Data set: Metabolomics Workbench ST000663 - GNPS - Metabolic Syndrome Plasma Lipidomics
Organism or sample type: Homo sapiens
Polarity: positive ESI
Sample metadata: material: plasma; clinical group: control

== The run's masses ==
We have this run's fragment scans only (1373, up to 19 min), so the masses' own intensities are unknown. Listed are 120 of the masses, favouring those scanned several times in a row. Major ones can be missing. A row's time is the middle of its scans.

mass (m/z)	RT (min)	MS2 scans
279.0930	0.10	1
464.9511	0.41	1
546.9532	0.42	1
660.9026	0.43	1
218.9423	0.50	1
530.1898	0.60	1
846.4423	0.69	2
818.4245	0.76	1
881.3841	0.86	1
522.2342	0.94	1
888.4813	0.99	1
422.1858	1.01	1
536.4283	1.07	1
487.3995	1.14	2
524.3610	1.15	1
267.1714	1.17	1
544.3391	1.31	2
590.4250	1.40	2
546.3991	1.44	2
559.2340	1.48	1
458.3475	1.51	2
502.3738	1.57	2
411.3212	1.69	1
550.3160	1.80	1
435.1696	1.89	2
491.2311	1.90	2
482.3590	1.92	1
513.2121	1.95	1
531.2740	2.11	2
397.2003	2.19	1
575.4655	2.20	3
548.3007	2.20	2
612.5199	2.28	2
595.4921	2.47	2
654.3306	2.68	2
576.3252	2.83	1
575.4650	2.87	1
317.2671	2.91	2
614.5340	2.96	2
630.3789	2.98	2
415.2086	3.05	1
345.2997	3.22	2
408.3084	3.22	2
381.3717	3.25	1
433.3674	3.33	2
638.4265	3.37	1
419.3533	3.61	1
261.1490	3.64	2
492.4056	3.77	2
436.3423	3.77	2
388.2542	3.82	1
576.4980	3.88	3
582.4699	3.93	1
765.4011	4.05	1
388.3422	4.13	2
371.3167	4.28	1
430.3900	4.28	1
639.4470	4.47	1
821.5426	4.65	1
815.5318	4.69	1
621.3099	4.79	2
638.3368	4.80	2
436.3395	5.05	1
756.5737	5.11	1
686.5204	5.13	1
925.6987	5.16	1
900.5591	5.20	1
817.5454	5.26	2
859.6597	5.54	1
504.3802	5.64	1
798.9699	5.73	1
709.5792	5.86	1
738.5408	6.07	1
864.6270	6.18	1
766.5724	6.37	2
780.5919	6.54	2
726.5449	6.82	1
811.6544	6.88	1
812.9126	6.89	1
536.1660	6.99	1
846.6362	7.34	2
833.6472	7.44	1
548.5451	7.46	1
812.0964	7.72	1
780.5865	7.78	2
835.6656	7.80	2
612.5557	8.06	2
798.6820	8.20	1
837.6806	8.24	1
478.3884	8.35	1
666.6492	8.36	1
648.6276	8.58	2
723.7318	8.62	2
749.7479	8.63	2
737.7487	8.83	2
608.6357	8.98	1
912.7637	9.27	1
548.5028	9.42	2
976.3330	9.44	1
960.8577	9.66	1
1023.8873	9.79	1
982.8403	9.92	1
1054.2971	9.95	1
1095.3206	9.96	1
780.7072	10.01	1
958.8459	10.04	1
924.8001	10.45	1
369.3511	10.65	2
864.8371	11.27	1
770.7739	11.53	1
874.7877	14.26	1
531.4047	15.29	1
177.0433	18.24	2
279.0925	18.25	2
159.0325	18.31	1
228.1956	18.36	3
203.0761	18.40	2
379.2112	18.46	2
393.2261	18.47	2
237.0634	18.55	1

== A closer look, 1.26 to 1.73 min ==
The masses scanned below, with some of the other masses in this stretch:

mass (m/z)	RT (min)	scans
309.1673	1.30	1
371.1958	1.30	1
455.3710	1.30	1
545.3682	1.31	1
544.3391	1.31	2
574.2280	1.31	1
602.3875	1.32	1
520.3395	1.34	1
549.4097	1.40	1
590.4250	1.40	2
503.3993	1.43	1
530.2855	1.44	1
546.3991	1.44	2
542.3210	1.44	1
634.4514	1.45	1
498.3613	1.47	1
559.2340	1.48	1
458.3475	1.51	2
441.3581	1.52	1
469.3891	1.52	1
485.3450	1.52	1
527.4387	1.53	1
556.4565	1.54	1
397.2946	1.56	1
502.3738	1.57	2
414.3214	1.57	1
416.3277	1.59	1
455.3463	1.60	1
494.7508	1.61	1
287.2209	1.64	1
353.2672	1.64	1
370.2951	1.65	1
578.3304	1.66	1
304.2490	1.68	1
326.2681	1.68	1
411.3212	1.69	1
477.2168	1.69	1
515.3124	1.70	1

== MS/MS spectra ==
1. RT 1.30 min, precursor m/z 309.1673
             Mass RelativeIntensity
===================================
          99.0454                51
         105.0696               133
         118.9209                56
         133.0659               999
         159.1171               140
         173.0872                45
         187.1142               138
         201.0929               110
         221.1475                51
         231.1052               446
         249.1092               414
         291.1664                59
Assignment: Best ion formula, uncertain: C17H25O5+. A better scan would help confirm this. Confidence 0.67.
Fragment ions: m/z 105.0696 C8H9+ | m/z 133.0659 C9H9O+ | m/z 159.1171 C12H15+

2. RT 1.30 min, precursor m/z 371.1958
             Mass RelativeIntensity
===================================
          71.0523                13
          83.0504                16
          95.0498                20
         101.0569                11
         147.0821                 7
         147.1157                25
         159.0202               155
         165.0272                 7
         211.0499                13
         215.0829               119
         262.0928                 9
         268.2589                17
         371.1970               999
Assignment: Likely metal adduct ion. Confidence 0.51.

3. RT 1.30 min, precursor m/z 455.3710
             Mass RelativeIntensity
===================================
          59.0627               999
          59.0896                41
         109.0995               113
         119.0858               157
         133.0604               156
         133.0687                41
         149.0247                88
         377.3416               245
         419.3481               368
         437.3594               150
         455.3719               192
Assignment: Precursor loses H2O to 437.3594. By mass alone: 119.0858 C9H11+. Formula: undetermined. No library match.

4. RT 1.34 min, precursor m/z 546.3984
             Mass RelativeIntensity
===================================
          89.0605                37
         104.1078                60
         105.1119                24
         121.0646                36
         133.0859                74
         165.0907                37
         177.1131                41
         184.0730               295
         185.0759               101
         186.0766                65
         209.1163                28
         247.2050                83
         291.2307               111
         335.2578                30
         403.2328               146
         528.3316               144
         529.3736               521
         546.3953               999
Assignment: Precursor loses NH3 to 529.3736. By mass alone: 104.1078 C5H14NO+, 89.0605 C4H9O2+. Formula: undetermined. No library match.

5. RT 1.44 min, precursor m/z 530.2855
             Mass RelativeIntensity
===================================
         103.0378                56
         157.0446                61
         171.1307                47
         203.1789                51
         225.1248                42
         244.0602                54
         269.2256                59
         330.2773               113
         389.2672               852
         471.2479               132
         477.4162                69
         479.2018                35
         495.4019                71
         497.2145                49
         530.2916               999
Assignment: Ion formula C26H45NO8P+; adduct and structure open. Confidence 0.97. Likely class: Glycerophospholipids.
Fragment ions: m/z 203.1789 C15H23+ | m/z 225.1248 C9H22O4P+ | m/z 244.0602 C13H10NO4+ | m/z 269.2256 C20H29+ | m/z 389.2672 C24H37O4+ | m/z 530.2916 C26H45NO8P+ precursor

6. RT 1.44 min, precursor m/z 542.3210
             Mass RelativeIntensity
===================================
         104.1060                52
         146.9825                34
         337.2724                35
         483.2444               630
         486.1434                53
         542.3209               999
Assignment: Ion formula C26H50NNaO7P+; adduct and structure open. A better scan would help confirm this.

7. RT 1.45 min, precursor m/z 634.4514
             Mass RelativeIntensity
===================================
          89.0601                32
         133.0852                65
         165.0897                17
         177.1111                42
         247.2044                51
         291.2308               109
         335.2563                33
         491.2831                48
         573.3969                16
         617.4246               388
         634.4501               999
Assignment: [M+NH4]+ of C33H60O10; best candidate, uncertain: Nonoxynol-9, CCCCCCCCCc1ccc(OCCOCCOCCOCCOCCOCCOCCOCCOCCO)cc1. Confidence 0.64. Likely class: Phenol ethers.
Fragment ions: m/z 89.0601 C4H9O2+ | m/z 133.0852 C6H13O3+ | m/z 247.2044 C17H27O+ | m/z 291.2308 C19H31O2+ | m/z 491.2831 C24H43O10+ | m/z 573.3969 C31H57O9+ (C2H7NO lost) | m/z 617.4246 C33H61O10+ (NH3 lost) | m/z 634.4501 C33H64NO10+ precursor
Chance of each structure for C33H60O10 [M+NH4]+: 64% Nonoxynol-9, CCCCCCCCCc1ccc(OCCOCCOCCOCCOCCOCCOCCOCCOCCO)cc1 | 7% CCC(C)CCC(CC)c1ccc(OCCOCCOCCOCCOCCOCCOCCOCCOCCO)cc1 | 6% CCC(C)CC(C)(CC)c1ccc(OCCOCCOCCOCCOCCOCCOCCOCCOCCO)cc1 | 4% CCCCCCC(C)(C)c1ccc(OCCOCCOCCOCCOCCOCCOCCOCCOCCO)cc1 | 19% something else

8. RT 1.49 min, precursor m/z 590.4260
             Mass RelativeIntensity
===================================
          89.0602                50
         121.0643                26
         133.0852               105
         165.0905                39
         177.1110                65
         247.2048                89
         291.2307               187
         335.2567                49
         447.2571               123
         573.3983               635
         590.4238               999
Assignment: Tentatively CCCCCCCCCc1ccc(OCCOCCOCCOCCOCCOCCOCCOCCO)cc1 or a related isomer (C31H56O9, [M+NH4]+). Confidence 0.51. Likely class: Phenol ethers.
Fragment ions: m/z 121.0643 C8H9O+ | m/z 165.0905 C10H13O2+ | m/z 247.2048 C17H27O+ | m/z 291.2307 C19H31O2+ | m/z 447.2571 C22H39O9+ | m/z 573.3983 C31H57O9+ (NH3 lost) | m/z 590.4238 C31H60NO9+ precursor
Chance of each structure for C31H56O9 [M+NH4]+: 30% CCCCCCCCCc1ccc(OCCOCCOCCOCCOCCOCCOCCOCCO)cc1 | 20% CCCCCCC(C)(C)c1ccc(OCCOCCOCCOCCOCCOCCOCCOCCO)cc1 | 50% something else

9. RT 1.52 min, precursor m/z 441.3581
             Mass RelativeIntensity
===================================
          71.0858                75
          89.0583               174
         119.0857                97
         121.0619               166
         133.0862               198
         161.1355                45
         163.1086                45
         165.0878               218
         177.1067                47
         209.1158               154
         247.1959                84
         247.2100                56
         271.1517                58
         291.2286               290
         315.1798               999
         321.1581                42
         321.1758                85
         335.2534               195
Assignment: By mass alone: 119.0857 C9H11+, 71.0858 C5H11+. Formula: undetermined. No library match.

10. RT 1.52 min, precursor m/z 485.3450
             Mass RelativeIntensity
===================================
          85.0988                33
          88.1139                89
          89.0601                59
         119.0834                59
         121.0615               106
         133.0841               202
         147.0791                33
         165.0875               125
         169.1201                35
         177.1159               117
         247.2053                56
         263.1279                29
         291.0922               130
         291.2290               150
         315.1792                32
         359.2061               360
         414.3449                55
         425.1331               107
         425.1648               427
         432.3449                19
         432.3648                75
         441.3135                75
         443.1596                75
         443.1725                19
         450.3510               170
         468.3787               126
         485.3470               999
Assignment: Ion formula C27H49O7+; adduct and structure open. A better scan would help confirm this.

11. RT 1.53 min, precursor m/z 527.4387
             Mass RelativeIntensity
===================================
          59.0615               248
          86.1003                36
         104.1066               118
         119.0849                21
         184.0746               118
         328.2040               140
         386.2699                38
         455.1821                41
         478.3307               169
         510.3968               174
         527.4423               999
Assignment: By mass alone: 104.1066 C5H14NO+, 59.0615 C2H7N2+. Possible markers: 104.1066 (choline). Formula: undetermined. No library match.

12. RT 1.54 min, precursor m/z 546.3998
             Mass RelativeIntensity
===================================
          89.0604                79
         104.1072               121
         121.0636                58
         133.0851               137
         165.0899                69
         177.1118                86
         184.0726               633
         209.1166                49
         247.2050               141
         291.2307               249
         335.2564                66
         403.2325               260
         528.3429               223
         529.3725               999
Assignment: Precursor loses NH3 to 529.3725. By mass alone: 104.1072 C5H14NO+, 89.0604 C4H9O2+. Formula: undetermined. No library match.

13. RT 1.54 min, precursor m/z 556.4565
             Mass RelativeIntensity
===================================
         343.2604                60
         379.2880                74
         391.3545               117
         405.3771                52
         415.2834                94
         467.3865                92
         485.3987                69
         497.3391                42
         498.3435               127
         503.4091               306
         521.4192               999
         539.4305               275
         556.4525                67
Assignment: Best ion formula, uncertain: C32H62NO6+. Confidence 0.59.
Fragment ions: m/z 467.3865 C32H51O2+ | m/z 485.3987 C32H53O3+ | m/z 503.4091 C32H55O4+ (2 H2O + NH3 lost) | m/z 521.4192 C32H57O5+ (H2O + NH3 lost) | m/z 539.4305 C32H59O6+ (NH3 lost) | m/z 556.4525 C32H62NO6+ precursor
Chance of each structure for C32H58O6 [M+NH4]+: 34% 13,20-dioxodotriacontanedioic acid, O=C(O)CCCCCCCCCCCC(=O)CCCCCCC(=O)CCCCCCCCCCCC(=O)O | 66% something else

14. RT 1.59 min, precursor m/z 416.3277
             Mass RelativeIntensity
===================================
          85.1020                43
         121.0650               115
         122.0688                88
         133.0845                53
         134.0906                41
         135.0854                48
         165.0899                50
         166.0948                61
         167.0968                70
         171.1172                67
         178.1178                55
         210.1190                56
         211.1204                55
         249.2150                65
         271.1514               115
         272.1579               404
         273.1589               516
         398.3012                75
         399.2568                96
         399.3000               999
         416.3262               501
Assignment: Best ion formula, uncertain: C23H44NO5+. What was isolated is the M+2 isotope of that ion. Confidence 0.85.

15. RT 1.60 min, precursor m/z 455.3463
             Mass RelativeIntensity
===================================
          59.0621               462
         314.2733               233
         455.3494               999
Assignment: Best ion formula, uncertain: C25H47N2O5+. This ion alone may not settle the call.

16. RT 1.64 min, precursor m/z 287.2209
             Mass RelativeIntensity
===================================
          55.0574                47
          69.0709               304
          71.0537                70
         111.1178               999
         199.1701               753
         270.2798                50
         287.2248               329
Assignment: [M+H]+ of C16H30O4, probably 2,2,4-Trimethyl-1,3-pentadienol diisobutyrate, CC(C)C(=O)OCC(C)(C)C(OC(=O)C(C)C)C(C)C. Confidence 0.89. Likely class: Carboxylic acids and derivatives.
Fragment ions: m/z 69.0709 C5H9+ | m/z 111.1178 C8H15+ | m/z 199.1701 C12H23O2+ (C4H8O2 lost) | m/z 287.2248 C16H31O4+ precursor
Chance of each structure for C16H30O4 [M+H]+: 89% 2,2,4-Trimethyl-1,3-pentadienol diisobutyrate, CC(C)C(=O)OCC(C)(C)C(OC(=O)C(C)C)C(C)C | 11% something else

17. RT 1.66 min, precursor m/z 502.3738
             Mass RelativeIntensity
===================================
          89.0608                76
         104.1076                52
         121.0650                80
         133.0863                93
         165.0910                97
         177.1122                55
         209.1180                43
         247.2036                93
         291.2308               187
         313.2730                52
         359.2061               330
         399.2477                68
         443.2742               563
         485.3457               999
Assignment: Best ion formula, uncertain: C27H52NO7+. Confidence 0.52.
Fragment ions: m/z 121.0650 C8H9O+ | m/z 165.0910 C10H13O2+ | m/z 209.1180 C12H17O3+ | m/z 313.2730 C19H37O3+ | m/z 359.2061 C18H31O7+ | m/z 485.3457 C27H49O7+ (NH3 lost)
Chance of each structure for C27H48O7 [M+NH4]+: 38% CCCCCCCCCc1ccc(OCCOCCOCCOCCOCCOCCO)cc1 | 62% something else

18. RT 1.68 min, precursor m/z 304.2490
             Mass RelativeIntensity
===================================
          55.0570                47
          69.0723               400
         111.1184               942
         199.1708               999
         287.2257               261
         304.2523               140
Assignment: Comes out with scan 16, and together they fit one molecule, C16H30O4, as [M+H]+ there and [M+NH4]+ here. So this ion is probably C16H34NO4+.

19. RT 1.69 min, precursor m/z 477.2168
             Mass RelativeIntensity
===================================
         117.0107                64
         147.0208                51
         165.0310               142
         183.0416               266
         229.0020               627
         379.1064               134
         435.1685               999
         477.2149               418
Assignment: Best ion formula, uncertain: C22H39O7P2+. Confidence 0.74. Likely class: Benzene and substituted derivatives.
Fragment ions: m/z 147.0208 C5H8O3P+ | m/z 165.0310 C5H10O4P+ | m/z 229.0020 C5H11O6P2+ | m/z 379.1064 C15H25O7P2+ (C7H14 lost) | m/z 435.1685 C19H33O7P2+ (C3H6 lost) | m/z 477.2149 C22H39O7P2+ precursor

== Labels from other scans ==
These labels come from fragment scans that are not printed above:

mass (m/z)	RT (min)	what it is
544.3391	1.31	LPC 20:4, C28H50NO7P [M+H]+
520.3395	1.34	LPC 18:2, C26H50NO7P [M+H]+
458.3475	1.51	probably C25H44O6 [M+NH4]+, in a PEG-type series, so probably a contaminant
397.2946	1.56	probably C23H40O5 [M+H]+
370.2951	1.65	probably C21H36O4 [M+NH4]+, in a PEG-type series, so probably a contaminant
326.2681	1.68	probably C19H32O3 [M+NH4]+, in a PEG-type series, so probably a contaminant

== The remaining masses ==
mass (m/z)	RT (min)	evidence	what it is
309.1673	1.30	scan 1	tentatively C17H25O5+
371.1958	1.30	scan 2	probably a metal adduct ion
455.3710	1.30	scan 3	no label
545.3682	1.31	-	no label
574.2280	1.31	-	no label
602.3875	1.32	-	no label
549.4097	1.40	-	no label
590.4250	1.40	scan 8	tentatively CCCCCCCCCc1ccc(OCCOCCOCCOCCOCCOCCOCCOCCO)cc1 or an isomer, C31H56O9 [M+NH4]+, usually a lab contaminant
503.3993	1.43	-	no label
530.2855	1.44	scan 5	C26H45NO8P+
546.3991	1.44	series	probably a PEG-type polymer or detergent, in a series with steps of C2H4O
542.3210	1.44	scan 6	probably C26H50NNaO7P+
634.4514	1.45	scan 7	tentatively Nonoxynol-9, C33H60O10 [M+NH4]+, usually a lab contaminant
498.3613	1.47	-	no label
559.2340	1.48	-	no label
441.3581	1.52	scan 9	no label
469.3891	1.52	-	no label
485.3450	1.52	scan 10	probably C27H49O7+
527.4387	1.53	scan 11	no label
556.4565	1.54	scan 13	tentatively C32H62NO6+
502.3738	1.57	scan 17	tentatively C27H52NO7+, in a PEG-type series, so probably a contaminant
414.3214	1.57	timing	probably [M+NH4]+ of the molecule that gives 397.2946 (C23H40O5)
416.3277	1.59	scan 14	perhaps an isotope peak of C23H44NO5+
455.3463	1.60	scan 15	tentatively C25H47N2O5+
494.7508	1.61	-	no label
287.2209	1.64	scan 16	likely 2,2,4-Trimethyl-1,3-pentadienol diisobutyrate, C16H30O4 [M+H]+, usually a lab contaminant
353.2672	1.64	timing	probably [M+H]+ of the molecule that gives 370.2951 (C21H36O4), in a PEG-type series, so probably a contaminant
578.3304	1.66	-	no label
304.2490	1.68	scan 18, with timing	probably [M+NH4]+ of the molecule that gives 287.2209 (C16H30O4), usually a lab contaminant
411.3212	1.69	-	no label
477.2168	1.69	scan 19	tentatively C22H39O7P2+
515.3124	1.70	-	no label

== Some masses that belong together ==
- At 1.56 min, 2 masses probably come from one molecule, C23H40O5: 397.2946 [M+H]+ and 414.3214 [M+NH4]+.
- At 1.64 min, 2 masses probably come from one molecule, likely 2,2,4-Trimethyl-1,3-pentadienol diisobutyrate (C16H30O4), usually a lab contaminant: 287.2209 [M+H]+ and 304.2490 [M+NH4]+.
- At 1.65 min, 2 masses probably come from one molecule, C21H36O4, in a PEG-type series, so probably a contaminant: 370.2951 [M+NH4]+ and 353.2672 [M+H]+.